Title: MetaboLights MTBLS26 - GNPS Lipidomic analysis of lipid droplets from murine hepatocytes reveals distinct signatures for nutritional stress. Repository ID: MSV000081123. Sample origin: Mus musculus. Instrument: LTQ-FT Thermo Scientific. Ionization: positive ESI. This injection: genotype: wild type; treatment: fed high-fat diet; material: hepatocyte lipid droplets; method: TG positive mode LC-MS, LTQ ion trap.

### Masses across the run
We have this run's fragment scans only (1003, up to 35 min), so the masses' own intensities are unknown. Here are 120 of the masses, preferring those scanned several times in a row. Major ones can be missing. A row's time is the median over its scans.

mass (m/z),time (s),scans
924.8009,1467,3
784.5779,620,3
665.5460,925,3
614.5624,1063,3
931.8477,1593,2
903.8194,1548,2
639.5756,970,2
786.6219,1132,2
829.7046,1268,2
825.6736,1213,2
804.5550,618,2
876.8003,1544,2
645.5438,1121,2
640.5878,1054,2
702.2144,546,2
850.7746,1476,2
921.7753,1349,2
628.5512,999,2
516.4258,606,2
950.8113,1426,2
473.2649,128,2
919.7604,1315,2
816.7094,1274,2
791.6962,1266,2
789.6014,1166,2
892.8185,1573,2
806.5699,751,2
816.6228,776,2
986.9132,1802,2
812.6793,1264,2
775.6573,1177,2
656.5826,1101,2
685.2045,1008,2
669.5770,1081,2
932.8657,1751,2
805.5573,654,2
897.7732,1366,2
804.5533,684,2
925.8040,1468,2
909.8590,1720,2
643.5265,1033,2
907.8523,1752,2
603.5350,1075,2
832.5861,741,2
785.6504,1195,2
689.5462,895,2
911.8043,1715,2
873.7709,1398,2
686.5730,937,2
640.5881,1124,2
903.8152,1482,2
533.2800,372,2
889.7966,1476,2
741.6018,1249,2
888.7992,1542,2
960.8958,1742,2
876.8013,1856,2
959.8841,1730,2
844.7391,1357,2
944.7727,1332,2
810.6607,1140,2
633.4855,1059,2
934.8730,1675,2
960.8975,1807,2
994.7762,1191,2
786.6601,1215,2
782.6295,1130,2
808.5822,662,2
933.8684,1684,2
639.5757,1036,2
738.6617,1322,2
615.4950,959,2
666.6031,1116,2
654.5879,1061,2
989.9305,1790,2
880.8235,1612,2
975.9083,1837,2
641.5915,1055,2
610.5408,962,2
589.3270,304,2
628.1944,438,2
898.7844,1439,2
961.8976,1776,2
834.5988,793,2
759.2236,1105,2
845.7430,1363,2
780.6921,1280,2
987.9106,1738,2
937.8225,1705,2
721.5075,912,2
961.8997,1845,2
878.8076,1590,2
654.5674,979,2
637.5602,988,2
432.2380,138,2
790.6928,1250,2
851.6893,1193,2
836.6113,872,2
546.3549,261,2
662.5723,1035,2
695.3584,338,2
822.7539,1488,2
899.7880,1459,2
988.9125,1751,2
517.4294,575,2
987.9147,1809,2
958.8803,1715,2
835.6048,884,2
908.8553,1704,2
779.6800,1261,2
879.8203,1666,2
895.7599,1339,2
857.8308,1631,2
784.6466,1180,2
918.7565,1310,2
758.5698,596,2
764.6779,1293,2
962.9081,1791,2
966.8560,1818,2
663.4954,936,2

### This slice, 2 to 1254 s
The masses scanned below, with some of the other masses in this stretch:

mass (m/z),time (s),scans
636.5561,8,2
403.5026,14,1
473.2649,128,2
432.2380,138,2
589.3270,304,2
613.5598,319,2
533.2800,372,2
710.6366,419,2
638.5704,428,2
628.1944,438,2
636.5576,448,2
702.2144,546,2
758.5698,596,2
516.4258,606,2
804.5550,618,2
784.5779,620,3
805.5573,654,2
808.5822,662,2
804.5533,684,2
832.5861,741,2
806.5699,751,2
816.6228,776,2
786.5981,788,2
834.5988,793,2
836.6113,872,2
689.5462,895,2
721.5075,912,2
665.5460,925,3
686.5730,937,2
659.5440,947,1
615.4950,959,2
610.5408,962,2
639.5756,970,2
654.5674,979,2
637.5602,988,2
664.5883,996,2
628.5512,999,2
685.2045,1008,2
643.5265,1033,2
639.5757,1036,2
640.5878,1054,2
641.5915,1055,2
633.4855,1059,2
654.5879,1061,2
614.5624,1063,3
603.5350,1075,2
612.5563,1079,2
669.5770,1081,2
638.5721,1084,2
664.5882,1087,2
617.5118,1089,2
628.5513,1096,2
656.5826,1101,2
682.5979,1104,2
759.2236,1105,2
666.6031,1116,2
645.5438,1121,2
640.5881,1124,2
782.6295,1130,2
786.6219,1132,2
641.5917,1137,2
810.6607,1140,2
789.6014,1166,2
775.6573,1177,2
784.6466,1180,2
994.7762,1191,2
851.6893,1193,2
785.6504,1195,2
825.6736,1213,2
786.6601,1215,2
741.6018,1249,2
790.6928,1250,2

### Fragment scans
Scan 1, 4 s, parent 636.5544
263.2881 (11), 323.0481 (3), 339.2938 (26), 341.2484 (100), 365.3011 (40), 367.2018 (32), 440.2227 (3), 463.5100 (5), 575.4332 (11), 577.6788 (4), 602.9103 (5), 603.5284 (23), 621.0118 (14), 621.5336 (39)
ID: Best ion formula, uncertain: C39H74NO5+.
Peaks:
  341.2484 C23H33O2+

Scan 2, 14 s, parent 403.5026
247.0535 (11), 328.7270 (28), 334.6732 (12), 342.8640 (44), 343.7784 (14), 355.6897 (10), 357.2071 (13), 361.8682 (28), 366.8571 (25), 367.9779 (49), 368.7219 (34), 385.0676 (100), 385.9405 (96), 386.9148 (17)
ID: Reads as inorganic or metal-containing ion.

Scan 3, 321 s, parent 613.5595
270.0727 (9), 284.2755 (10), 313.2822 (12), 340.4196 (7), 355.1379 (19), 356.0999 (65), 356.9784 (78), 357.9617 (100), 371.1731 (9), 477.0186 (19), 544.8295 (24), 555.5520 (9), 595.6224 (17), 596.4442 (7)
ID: Best ion formula, uncertain: C37H74NO5+. What was isolated is the M+1 isotope of that ion.

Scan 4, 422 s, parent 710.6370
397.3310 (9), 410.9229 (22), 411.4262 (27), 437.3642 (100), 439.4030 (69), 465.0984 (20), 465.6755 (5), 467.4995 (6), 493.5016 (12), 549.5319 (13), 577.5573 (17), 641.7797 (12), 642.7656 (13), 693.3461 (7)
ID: Best ion formula, uncertain: C43H84NO6+. This scan alone may not settle the call.
Peaks:
  397.3310 C24H45O4+
  437.3642 C27H49O4+
  493.5016 C33H65O2+
  577.5573 C38H73O3+

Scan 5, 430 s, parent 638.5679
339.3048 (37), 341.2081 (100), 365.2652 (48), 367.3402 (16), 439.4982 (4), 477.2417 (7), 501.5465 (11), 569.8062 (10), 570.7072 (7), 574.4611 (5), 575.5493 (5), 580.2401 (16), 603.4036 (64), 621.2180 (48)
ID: Best ion formula, uncertain: C39H76NO5+. This scan alone may not settle the call. Much of the strong signal is not assigned to this ion.

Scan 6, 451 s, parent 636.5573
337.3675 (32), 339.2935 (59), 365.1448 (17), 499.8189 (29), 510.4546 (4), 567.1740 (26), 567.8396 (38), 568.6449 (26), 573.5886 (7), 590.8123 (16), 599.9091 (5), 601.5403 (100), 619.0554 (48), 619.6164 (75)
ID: Best ion formula, uncertain: C39H74NO5+. Much of the strong signal is not assigned to this ion.

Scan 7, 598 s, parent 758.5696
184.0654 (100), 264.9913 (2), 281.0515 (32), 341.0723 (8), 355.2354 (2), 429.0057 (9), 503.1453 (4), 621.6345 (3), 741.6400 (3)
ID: Best ion formula, uncertain: C42H81NO8P+.

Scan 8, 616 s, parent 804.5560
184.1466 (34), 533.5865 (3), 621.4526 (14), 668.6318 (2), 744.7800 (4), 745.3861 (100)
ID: Best ion formula, uncertain: C46H79NO8P+. Much of the strong signal is not assigned to this ion.

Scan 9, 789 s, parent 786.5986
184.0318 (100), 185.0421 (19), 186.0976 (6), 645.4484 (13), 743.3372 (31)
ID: Best ion formula, uncertain: C44H85NO8P+.
Peaks:
  645.4484 C35H66O8P+

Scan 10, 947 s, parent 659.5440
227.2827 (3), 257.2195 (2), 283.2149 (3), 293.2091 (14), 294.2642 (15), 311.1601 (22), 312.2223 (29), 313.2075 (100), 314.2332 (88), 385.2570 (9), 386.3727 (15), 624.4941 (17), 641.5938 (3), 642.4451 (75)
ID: Best ion formula, uncertain: C41H72NO5+. What was isolated is the M+1 isotope of that ion.

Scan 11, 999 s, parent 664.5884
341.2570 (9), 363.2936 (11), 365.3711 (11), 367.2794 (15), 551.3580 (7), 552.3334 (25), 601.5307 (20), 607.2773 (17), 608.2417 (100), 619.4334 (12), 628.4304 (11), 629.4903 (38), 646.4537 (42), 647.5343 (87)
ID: Best ion formula, uncertain: C41H78NO5+. Much of the strong signal is not assigned to this ion.

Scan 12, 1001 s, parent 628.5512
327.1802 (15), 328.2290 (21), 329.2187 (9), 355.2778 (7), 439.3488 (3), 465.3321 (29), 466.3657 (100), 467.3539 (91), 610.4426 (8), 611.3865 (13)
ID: Best ion formula, uncertain: C37H74NO6+. Much of the strong signal is not assigned to this ion.

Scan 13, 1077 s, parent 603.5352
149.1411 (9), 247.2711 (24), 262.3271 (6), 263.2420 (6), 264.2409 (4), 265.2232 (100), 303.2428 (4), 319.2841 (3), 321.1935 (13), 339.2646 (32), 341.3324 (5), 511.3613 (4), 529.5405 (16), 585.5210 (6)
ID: Best ion formula, uncertain: C39H71O4+. This scan alone may not settle the call. Much of the strong signal is not assigned to this ion.

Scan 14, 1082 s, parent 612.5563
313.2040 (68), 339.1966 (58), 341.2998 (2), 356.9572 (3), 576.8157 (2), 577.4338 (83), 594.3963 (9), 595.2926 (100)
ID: Best ion formula, uncertain: C37H74NO5+. Much of the strong signal is not assigned to this ion.

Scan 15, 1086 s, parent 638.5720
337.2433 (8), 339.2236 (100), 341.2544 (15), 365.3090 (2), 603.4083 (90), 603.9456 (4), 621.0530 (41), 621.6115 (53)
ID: Best ion formula, uncertain: C39H76NO5+. Much of the strong signal is not assigned to this ion.

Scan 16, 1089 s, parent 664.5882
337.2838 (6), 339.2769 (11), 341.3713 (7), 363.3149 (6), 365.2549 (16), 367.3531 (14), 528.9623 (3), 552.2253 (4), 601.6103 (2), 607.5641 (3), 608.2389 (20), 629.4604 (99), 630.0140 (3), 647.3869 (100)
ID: Best ion formula, uncertain: C41H78NO5+. This scan alone may not settle the call. Much of the strong signal is not assigned to this ion.

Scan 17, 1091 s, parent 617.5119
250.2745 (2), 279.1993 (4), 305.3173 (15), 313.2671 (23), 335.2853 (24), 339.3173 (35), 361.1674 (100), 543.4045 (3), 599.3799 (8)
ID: Best ion formula, uncertain: C37H70NaO5+. This ion alone may not settle the call. Much of the strong signal is not assigned to this ion.

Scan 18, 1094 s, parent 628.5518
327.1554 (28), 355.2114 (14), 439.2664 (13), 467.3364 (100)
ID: Best ion formula, uncertain: C37H74NO6+. This scan alone may not settle the call. Much of the strong signal is not assigned to this ion.

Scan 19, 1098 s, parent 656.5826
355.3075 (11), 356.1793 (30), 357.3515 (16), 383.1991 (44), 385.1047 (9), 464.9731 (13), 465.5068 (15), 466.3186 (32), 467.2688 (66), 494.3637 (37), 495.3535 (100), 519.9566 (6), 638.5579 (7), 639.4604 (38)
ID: Best ion formula, uncertain: C39H78NO6+. This scan alone may not settle the call. Much of the strong signal is not assigned to this ion.

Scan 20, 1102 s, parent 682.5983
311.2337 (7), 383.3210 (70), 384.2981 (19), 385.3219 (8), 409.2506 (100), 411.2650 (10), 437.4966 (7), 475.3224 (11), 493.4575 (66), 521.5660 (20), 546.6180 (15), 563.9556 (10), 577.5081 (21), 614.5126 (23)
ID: Best ion formula, uncertain: C41H80NO6+.

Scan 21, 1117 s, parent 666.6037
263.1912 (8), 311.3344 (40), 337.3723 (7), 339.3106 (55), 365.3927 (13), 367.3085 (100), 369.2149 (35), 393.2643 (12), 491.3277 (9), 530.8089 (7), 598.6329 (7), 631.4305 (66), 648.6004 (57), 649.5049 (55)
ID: Best ion formula, uncertain: C41H80NO5+. Much of the strong signal is not assigned to this ion.

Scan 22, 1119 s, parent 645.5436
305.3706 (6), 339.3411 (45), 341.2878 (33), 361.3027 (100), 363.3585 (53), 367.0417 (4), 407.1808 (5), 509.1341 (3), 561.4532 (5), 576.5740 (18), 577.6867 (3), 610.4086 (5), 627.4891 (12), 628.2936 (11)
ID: Best ion formula, uncertain: C39H74NaO5+. This ion alone may not settle the call. Much of the strong signal is not assigned to this ion.

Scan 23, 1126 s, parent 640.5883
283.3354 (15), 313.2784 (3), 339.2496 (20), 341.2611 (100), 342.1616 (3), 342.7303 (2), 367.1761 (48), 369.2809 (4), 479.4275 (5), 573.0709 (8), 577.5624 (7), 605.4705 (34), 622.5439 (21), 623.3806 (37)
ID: Best ion formula, uncertain: C39H78NO5+. This scan alone may not settle the call. Much of the strong signal is not assigned to this ion.

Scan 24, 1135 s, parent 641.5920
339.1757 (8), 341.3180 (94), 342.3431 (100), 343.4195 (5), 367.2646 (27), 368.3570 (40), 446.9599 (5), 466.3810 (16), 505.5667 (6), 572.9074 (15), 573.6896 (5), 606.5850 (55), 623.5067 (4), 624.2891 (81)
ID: Best ion formula, uncertain: C39H78NO5+. What was isolated is the M+1 isotope of that ion.

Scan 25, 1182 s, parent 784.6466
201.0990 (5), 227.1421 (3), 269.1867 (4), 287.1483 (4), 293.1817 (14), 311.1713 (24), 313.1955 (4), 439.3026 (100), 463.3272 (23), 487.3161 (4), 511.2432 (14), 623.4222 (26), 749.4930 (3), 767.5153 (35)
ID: Best ion formula, uncertain: C47H87NNaO6+. This ion alone may not settle the call.

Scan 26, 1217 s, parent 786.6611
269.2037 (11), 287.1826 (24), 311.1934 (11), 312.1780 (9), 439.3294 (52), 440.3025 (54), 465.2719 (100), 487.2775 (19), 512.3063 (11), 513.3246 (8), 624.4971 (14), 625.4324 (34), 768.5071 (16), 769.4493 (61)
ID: Best ion formula, uncertain: C47H89NNaO6+. This ion alone may not settle the call. Much of the strong signal is not assigned to this ion.

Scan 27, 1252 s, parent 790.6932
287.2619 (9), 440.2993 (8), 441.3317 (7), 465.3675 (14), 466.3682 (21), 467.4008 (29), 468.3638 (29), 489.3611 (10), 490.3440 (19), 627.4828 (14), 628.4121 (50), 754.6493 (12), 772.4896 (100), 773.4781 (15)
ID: Best ion formula, uncertain: C49H92NO6+. Much of the strong signal is not assigned to this ion.

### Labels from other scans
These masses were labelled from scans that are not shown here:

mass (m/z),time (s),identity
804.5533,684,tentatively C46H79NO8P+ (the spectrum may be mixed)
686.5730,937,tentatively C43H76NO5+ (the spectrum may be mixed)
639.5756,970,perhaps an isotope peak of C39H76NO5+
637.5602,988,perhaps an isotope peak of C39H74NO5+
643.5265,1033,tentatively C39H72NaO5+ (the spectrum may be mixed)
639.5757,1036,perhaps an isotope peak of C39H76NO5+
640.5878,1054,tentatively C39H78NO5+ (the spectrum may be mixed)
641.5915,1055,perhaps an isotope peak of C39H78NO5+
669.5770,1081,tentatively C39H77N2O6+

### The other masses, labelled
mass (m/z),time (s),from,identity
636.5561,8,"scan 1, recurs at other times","tentatively C39H74NO5+ (perhaps background, or a peak's tail)"
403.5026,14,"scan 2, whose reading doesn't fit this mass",unlabelled
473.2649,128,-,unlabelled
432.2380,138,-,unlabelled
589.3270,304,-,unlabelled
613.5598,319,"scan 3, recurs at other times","perhaps an isotope peak of C37H74NO5+ (perhaps background, or a peak's tail)"
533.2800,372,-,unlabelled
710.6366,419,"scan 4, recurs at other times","tentatively C43H84NO6+ (perhaps background, or a peak's tail)"
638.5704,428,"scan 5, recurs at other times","tentatively C39H76NO5+ (the spectrum may be mixed) (perhaps background, or a peak's tail)"
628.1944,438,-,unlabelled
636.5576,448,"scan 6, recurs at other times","tentatively C39H74NO5+ (the spectrum may be mixed) (perhaps background, or a peak's tail)"
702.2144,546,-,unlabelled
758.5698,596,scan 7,tentatively C42H81NO8P+
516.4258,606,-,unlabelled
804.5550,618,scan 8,tentatively C46H79NO8P+ (the spectrum may be mixed)
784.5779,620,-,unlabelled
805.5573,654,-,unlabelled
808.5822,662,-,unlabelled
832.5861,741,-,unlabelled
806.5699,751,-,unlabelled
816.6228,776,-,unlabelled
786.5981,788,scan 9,tentatively C44H85NO8P+
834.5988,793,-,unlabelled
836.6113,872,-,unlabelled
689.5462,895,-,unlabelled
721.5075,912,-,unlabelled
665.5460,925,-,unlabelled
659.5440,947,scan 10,perhaps an isotope peak of C41H72NO5+
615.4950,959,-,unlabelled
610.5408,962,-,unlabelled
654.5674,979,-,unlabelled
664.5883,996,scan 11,tentatively C41H78NO5+ (the spectrum may be mixed)
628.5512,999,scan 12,tentatively C37H74NO6+ (the spectrum may be mixed)
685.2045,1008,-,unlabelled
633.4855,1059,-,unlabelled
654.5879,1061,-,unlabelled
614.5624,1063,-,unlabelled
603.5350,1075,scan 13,tentatively C39H71O4+ (the spectrum may be mixed)
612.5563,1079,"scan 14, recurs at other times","tentatively C37H74NO5+ (the spectrum may be mixed) (perhaps background, or a peak's tail)"
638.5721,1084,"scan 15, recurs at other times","tentatively C39H76NO5+ (the spectrum may be mixed) (perhaps background, or a peak's tail)"
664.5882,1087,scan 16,tentatively C41H78NO5+ (the spectrum may be mixed)
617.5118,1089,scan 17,tentatively C37H70NaO5+ (the spectrum may be mixed)
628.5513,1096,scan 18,tentatively C37H74NO6+ (the spectrum may be mixed)
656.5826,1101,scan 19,tentatively C39H78NO6+ (the spectrum may be mixed)
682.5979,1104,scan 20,tentatively C41H80NO6+
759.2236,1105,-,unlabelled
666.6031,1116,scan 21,tentatively C41H80NO5+ (the spectrum may be mixed)
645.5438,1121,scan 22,tentatively C39H74NaO5+ (the spectrum may be mixed)
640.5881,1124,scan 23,tentatively C39H78NO5+ (the spectrum may be mixed)
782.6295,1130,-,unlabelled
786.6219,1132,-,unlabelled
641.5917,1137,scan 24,perhaps an isotope peak of C39H78NO5+
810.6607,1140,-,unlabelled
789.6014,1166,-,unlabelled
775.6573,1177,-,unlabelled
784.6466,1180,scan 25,tentatively C47H87NNaO6+
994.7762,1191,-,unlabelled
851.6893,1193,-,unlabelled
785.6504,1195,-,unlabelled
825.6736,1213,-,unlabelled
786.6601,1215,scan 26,tentatively C47H89NNaO6+ (the spectrum may be mixed)
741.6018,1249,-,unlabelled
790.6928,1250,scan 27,tentatively C49H92NO6+ (the spectrum may be mixed)